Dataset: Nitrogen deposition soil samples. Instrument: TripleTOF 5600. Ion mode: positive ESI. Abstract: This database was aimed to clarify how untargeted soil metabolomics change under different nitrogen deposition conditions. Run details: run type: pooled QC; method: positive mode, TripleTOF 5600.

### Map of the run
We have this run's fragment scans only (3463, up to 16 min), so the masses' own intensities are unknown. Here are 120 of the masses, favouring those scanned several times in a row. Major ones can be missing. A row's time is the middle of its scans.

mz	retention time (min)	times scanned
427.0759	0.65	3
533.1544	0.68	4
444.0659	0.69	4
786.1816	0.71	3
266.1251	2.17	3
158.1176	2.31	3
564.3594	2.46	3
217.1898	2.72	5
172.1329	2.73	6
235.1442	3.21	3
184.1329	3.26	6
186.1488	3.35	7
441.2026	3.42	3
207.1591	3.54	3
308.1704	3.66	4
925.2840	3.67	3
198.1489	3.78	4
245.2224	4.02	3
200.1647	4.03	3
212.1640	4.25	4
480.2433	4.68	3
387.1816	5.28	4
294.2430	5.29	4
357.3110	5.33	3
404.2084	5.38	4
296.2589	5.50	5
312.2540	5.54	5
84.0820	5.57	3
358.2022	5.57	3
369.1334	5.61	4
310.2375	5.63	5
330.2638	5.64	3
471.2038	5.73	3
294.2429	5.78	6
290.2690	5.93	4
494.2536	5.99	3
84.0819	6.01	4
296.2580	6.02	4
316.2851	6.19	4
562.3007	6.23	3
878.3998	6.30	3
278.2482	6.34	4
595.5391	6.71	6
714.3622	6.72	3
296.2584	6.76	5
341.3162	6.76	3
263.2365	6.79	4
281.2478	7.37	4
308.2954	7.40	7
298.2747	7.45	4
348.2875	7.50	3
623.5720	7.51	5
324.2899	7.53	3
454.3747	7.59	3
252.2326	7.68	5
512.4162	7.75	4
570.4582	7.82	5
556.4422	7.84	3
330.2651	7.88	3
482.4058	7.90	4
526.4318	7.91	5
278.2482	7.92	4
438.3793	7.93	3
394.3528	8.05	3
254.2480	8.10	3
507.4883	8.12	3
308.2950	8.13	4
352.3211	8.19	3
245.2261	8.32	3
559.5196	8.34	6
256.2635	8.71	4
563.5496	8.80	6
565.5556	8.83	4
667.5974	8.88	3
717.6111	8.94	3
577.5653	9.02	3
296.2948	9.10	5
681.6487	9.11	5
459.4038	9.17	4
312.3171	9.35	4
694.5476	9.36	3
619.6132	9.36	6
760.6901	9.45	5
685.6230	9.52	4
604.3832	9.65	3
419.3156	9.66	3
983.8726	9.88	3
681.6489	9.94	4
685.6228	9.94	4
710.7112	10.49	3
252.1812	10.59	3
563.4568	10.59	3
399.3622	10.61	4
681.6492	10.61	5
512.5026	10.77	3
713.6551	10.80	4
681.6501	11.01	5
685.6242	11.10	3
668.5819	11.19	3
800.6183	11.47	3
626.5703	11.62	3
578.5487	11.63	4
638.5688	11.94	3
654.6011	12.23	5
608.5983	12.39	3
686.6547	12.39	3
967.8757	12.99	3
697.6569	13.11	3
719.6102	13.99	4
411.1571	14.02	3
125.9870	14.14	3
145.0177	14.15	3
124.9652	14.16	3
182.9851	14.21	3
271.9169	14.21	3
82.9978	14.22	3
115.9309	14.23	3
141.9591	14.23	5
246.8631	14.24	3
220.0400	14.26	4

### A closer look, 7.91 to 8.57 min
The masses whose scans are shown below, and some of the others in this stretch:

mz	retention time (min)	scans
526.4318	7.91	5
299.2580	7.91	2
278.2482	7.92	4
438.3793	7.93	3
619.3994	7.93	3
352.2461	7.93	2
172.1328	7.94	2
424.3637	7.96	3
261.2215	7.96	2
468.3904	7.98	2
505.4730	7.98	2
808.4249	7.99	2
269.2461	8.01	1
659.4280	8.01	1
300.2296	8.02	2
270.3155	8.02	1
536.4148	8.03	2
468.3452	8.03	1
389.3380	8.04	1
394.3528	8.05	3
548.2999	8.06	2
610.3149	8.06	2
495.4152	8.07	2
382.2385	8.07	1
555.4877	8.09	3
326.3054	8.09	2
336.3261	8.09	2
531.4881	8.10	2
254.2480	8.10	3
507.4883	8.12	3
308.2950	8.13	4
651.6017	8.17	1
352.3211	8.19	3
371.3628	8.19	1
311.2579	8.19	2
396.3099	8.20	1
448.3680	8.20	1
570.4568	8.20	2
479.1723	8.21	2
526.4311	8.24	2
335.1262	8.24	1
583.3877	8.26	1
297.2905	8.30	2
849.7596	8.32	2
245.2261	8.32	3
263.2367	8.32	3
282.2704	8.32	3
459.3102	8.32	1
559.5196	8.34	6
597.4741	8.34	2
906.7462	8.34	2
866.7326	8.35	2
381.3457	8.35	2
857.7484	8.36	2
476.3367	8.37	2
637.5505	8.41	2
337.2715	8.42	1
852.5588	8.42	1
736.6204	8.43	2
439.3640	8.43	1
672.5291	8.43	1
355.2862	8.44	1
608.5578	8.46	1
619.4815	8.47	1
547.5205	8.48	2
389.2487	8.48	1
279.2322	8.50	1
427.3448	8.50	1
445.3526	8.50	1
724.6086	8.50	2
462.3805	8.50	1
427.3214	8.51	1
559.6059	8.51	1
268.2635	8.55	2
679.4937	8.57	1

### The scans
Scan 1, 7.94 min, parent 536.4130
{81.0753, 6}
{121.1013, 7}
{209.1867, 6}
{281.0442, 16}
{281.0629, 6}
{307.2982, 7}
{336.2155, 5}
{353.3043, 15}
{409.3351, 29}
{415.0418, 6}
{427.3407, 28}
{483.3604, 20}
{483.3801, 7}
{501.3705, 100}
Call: C28H58NO8+; most likely C28H54O8 as [M+NH4]+. No structure assigned.

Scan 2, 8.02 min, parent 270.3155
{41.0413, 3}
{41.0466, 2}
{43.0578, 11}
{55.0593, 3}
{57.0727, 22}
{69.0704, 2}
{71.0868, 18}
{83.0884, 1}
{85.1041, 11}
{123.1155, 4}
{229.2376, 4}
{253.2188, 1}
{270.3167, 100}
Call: Ion formula C18H40N+; adduct and structure open. A better scan would help confirm this.

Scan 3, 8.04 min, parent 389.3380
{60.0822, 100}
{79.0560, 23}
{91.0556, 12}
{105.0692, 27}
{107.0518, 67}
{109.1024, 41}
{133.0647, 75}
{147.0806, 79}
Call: Candidate ion formulas, none certain: C21H45N2O4+, score 0.70. Under C21H45N2O4+: peaks explained: 147.0806 C10H11O+, 133.0647 C9H9O+, 109.1024 C8H13+, 105.0692 C8H9+, 91.0556 C7H7+, 60.0822 C3H10N+. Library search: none.

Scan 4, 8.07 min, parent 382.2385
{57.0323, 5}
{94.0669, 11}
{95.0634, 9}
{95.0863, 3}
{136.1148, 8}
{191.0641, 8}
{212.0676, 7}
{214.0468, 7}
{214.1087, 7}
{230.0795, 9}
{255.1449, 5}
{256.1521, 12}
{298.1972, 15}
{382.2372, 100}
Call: Low-mass fragments fit 95.0863 C7H11+, 57.0323 C3H5O+. No formula scored well. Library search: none.

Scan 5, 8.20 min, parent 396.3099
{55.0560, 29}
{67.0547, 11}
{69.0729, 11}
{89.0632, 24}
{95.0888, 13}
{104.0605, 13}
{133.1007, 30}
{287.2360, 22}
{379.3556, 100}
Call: Best ion formula, uncertain: C23H42NO4+.

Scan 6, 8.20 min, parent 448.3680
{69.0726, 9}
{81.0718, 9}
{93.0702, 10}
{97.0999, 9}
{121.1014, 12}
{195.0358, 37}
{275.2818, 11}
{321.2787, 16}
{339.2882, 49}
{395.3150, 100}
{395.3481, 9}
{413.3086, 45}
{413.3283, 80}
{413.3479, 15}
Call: Low-mass fragments fit 121.1014 C9H13+, 97.0999 C7H13+, 93.0702 C7H9+. No formula scored well. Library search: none.

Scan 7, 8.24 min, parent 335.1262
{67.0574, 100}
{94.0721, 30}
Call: Ion formula C19H20NaO4+; adduct and structure open. Another ion of the same compound would help confirm this.

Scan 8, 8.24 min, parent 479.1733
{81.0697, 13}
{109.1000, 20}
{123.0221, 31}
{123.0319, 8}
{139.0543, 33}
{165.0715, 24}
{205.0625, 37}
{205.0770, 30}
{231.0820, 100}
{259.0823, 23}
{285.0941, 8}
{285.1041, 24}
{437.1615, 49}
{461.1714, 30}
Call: Mass differences fit C2H2O to 437.1615. Low-mass fragments fit 81.0697 C6H9+. No formula scored well. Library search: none.

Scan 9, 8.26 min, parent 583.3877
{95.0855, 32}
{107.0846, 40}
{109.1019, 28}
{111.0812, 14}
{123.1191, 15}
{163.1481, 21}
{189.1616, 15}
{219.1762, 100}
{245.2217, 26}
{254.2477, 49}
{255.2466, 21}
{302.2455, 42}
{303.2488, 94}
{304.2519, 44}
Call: Low-mass fragments fit 163.1481 C12H19+, 109.1019 C8H13+, 95.0855 C7H11+. No formula scored well. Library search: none.

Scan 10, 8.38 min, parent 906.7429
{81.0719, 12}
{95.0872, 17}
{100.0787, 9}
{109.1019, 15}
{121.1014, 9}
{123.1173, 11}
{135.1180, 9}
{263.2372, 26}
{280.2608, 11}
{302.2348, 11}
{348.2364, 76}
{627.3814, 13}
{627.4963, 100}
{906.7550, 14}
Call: Low-mass fragments fit 135.1180 C10H15+, 123.1173 C9H15+, 121.1014 C9H13+, 109.1019 C8H13+. No formula scored well. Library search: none.

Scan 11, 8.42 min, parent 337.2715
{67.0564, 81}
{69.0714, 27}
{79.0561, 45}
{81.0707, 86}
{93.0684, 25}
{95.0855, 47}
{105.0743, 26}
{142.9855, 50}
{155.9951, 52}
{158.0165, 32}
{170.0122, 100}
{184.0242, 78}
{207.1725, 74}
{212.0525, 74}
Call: Low-mass fragments fit 95.0855 C7H11+, 81.0707 C6H9+. No formula scored well. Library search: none.

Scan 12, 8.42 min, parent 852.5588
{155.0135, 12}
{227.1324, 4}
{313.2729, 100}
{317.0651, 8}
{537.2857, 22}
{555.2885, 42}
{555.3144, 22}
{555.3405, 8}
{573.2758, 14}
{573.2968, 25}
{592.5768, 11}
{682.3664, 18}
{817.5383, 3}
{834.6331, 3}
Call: Best ion formula, uncertain: C43H83NO13P+. Estimated probability 0.72.
Peak assignments:
- 537.2857 C25H46O10P+
- 313.2729 C19H37O3+

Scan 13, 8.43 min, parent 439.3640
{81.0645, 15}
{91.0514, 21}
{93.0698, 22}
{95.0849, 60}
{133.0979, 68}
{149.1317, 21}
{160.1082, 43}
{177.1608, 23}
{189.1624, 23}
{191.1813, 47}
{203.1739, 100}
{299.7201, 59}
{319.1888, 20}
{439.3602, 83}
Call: Low-mass fragments fit 93.0698 C7H9+. Candidate ion formulas, none certain: C24H47N4O3+, score 0.13. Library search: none.

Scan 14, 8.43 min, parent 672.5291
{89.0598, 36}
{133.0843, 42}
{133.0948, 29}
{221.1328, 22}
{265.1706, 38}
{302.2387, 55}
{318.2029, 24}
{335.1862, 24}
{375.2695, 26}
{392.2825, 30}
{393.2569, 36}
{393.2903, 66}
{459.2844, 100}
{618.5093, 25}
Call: Best ion formula, uncertain: C34H74NO11+. A better scan would help confirm this.

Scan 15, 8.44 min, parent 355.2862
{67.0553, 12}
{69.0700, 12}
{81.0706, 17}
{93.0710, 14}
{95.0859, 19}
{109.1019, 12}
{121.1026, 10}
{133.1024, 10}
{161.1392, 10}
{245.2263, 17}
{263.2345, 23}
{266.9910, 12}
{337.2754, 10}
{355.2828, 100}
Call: Ion formula C21H39O4+; adduct and structure open. Estimated probability 1.00.
Peak assignments:
- 355.2828 C21H39O4+ (precursor)
- 337.2754 C21H37O3+ loss of H2O
- 245.2263 C18H29+
- 133.1024 C10H13+
- 121.1026 C9H13+
- 109.1019 C8H13+
- 95.0859 C7H11+
- 93.0710 C7H9+
- 81.0706 C6H9+
- 69.0700 C5H9+
- 67.0553 C5H7+

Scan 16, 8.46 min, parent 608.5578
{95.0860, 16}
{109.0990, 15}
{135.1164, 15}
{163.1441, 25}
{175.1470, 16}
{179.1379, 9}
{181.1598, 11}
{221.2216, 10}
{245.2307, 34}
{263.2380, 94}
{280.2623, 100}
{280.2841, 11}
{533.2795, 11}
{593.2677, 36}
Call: Low-mass fragments fit 95.0860 C7H11+. No formula scored well. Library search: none.

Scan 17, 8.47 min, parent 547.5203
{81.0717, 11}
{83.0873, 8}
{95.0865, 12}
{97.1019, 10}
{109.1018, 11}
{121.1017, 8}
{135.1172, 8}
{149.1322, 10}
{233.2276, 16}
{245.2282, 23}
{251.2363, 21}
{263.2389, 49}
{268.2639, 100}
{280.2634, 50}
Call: Candidate ion formulas, none certain: C35H67N2O2+, score 0.59. Under C35H67N2O2+: assigned ions: 280.2634 C18H34NO+, 268.2639 C17H34NO+, 263.2389 C18H31O+, 251.2363 C17H31O+, 245.2282 C18H29+, 233.2276 C17H29+, 149.1322 C11H17+, 135.1172 C10H15+, 121.1017 C9H13+, 109.1018 C8H13+, 97.1019 C7H13+, 95.0865 C7H11+. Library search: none.

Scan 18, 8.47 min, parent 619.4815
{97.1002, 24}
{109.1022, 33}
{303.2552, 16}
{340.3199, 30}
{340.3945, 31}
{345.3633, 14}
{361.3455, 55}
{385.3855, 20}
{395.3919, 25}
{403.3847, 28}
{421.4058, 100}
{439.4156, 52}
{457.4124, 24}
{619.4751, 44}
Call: Best ion formula, uncertain: C34H67O9+. Estimated probability 0.58.
Peak assignments:
- 619.4751 C34H67O9+ (precursor)
- 439.4156 C28H55O3+
- 421.4058 C28H53O2+
- 395.3919 C26H51O2+
- 303.2552 C17H35O4+
- 109.1022 C8H13+
- 97.1002 C7H13+
Ranked candidates for C34H66O9 [M+H]+:
- 29% 1-(O-glucopyranosyl)-3-keto-(1,25R,27R)-octacosanetriol, CC(O)CC(O)CCCCCCCCCCCCCCCCCCCCCC(=O)CCOC1OC(CO)C(O)C(O)C1O
- 5% CC(O)CC(=O)CCCCCCCCCCCCCCCCCCCCCC(O)CCOC1OC(CO)C(O)C(O)C1O
- 3% CC(=O)CC(O)CCCCCCCCCCCCCCCCCCCCCC(O)CCOC1OC(CO)C(O)C(O)C1O
- 63% not listed

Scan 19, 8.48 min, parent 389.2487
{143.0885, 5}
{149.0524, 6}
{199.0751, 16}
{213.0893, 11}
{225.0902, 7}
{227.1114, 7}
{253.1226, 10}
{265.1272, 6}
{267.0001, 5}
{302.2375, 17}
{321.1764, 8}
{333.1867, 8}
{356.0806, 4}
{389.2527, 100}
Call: Mass differences fit C4H8 to 333.1867. Candidate ion formulas, none certain: C19H37N2O4S+, score 0.11. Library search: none.

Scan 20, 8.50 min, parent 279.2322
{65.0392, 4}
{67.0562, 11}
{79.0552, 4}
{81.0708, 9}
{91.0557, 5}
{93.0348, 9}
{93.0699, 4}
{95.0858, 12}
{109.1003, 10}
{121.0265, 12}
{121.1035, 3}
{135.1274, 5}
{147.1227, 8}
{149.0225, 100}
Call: Low-mass fragments fit 95.0858 C7H11+, 93.0348 C6H5O+, 81.0708 C6H9+. No formula scored well. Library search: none.

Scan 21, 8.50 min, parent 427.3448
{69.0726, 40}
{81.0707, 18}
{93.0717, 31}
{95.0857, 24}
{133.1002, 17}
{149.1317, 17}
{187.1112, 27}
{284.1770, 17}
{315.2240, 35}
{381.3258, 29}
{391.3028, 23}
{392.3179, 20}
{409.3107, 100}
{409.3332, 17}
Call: Mass differences fit H2O to 409.3332. Low-mass fragments fit 95.0857 C7H11+, 81.0707 C6H9+. No formula scored well. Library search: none.

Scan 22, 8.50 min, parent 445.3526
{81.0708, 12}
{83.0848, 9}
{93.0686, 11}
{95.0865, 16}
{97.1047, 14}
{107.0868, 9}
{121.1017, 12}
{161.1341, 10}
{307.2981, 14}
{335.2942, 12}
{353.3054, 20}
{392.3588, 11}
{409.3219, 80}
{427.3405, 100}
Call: Tentatively the lipid MG 22:1;O2 (C25H48O6, [M+H]+). A better scan would help confirm this. Estimated probability 0.56.
Peak assignments:
- 427.3405 C25H47O5+ loss of H2O
- 353.3054 C22H41O3+ loss of C3H8O3
- 335.2942 C22H39O2+
- 307.2981 C21H39O+
- 121.1017 C9H13+
- 107.0868 C8H11+
- 95.0865 C7H11+
- 83.0848 C6H11+
- 81.0708 C6H9+

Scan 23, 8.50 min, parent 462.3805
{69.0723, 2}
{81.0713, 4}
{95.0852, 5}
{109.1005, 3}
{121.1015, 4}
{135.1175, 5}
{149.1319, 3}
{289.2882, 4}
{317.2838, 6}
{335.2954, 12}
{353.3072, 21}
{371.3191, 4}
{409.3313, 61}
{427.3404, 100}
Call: Elutes with scan 22, and together they fit one molecule, C25H48O6, as [M+H]+ there and [M+NH4]+ here. Probably MG 22:1;O2, C25H48O6, as [M+NH4]+. Estimated probability 0.74.
Peak assignments:
- 427.3404 C25H47O5+ loss of H2O + NH3
- 409.3313 C25H45O4+ loss of 2 H2O + NH3
- 353.3072 C22H41O3+
- 335.2954 C22H39O2+
- 317.2838 C22H37O+
- 135.1175 C10H15+
- 121.1015 C9H13+
- 95.0852 C7H11+
- 81.0713 C6H9+

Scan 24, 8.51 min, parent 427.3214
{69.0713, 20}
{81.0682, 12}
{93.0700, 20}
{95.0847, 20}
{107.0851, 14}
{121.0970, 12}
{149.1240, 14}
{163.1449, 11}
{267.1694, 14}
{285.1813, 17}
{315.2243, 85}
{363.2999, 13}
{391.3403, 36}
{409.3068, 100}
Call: Low-mass fragments fit 93.0700 C7H9+, 69.0713 C5H9+. No formula scored well. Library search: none.

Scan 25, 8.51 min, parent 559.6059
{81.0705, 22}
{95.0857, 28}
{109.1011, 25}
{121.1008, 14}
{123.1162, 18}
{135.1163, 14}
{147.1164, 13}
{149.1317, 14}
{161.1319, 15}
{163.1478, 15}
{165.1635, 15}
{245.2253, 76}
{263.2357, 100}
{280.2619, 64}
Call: Low-mass fragments fit 109.1011 C8H13+, 95.0857 C7H11+, 81.0705 C6H9+. No formula scored well. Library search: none.

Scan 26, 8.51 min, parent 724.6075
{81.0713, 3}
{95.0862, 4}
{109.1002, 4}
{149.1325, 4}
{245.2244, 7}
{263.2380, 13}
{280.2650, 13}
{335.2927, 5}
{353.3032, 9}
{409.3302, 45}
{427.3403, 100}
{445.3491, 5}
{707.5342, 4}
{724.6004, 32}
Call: Candidate ion formulas, none certain: C43H82NO7+, score 0.73. If right, neutral C43H81NO7, [M+H]+. Under C43H82NO7+: assigned product ions: 445.3491 C25H49O6+, 427.3403 C25H47O5+, 409.3302 C25H45O4+, 353.3032 C22H41O3+, 335.2927 C22H39O2+, 280.2650 C18H34NO+, 263.2380 C18H31O+. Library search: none. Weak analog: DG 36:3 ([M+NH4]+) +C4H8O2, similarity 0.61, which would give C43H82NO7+.

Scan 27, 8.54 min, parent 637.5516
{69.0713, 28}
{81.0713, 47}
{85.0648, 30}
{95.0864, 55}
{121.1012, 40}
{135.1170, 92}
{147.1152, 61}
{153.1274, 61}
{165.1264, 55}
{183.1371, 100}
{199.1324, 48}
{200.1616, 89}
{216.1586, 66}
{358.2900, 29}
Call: Best ion formula, uncertain: C38H73N2O5+. A better scan would help confirm this. Estimated probability 0.71.
Peak assignments:
- 216.1586 C11H22NO3+
- 199.1324 C11H19O3+
- 183.1371 C11H19O2+
- 165.1264 C11H17O+
- 153.1274 C10H17O+
- 135.1170 C10H15+
- 121.1012 C9H13+
- 95.0864 C7H11+
- 85.0648 C5H9O+
- 81.0713 C6H9+
- 69.0713 C5H9+

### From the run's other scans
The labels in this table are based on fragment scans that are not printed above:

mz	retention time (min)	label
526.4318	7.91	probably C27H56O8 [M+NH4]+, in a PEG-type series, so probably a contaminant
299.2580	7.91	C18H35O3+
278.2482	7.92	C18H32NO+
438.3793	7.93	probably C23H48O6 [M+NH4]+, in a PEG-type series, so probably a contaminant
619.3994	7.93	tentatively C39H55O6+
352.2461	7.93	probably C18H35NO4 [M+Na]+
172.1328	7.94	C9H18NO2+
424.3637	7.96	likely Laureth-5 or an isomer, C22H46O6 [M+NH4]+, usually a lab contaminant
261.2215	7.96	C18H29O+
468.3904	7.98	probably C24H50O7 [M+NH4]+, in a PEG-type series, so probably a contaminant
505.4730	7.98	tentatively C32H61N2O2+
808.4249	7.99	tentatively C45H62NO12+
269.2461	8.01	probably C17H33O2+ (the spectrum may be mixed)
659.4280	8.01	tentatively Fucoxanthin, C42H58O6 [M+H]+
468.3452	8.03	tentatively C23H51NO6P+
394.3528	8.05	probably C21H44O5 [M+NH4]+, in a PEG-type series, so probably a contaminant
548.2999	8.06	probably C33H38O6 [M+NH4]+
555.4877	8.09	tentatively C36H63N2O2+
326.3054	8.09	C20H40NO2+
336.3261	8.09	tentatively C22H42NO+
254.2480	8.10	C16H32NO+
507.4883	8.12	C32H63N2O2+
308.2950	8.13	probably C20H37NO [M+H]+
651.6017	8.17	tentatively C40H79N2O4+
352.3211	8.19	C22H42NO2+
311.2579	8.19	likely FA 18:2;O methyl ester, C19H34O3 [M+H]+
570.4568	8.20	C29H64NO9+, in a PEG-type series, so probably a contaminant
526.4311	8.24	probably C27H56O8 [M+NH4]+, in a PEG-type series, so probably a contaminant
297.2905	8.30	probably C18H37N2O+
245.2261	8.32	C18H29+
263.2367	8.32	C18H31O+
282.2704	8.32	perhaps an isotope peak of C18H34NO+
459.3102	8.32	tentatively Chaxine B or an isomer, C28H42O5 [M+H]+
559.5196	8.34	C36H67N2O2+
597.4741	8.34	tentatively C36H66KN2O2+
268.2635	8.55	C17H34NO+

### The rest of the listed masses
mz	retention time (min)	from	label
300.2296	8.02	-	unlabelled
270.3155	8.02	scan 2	probably C18H40N+
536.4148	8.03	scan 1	probably C28H54O8 [M+NH4]+
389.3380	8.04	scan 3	unlabelled
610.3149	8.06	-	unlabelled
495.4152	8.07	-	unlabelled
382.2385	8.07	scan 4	unlabelled
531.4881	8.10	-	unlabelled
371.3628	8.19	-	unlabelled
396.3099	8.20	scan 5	tentatively C23H42NO4+
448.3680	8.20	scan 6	unlabelled
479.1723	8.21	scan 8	unlabelled
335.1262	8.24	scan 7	probably C19H20NaO4+
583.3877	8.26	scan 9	unlabelled
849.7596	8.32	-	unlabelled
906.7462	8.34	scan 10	unlabelled
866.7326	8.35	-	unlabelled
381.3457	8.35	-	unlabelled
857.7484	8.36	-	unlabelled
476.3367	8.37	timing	probably [M+NH4]+ of the molecule that gives 459.3102 (tentatively Chaxine B or an isomer)
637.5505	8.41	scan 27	tentatively C38H73N2O5+
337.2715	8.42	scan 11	unlabelled
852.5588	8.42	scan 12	tentatively C43H83NO13P+
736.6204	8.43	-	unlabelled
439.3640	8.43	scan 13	unlabelled
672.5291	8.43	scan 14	tentatively C34H74NO11+
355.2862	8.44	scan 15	C21H39O4+
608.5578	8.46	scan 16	unlabelled
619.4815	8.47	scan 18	tentatively C34H67O9+
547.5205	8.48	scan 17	unlabelled
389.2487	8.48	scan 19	unlabelled
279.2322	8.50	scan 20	unlabelled
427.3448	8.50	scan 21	unlabelled
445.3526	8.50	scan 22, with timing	probably [M+H]+ of the molecule that gives 462.3805 (likely MG 22:1;O2)
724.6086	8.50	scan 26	unlabelled
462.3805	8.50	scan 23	likely MG 22:1;O2, C25H48O6 [M+NH4]+
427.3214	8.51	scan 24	unlabelled
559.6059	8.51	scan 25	unlabelled
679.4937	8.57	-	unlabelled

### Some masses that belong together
- At 8.32 min, 2 masses probably come from one molecule, tentatively Chaxine B or an isomer (C28H42O5): 459.3102 [M+H]+ and 476.3367 [M+NH4]+.
- At 8.50 min, 2 masses probably come from one molecule, likely MG 22:1;O2 (C25H48O6): 462.3805 [M+NH4]+ and 445.3526 [M+H]+.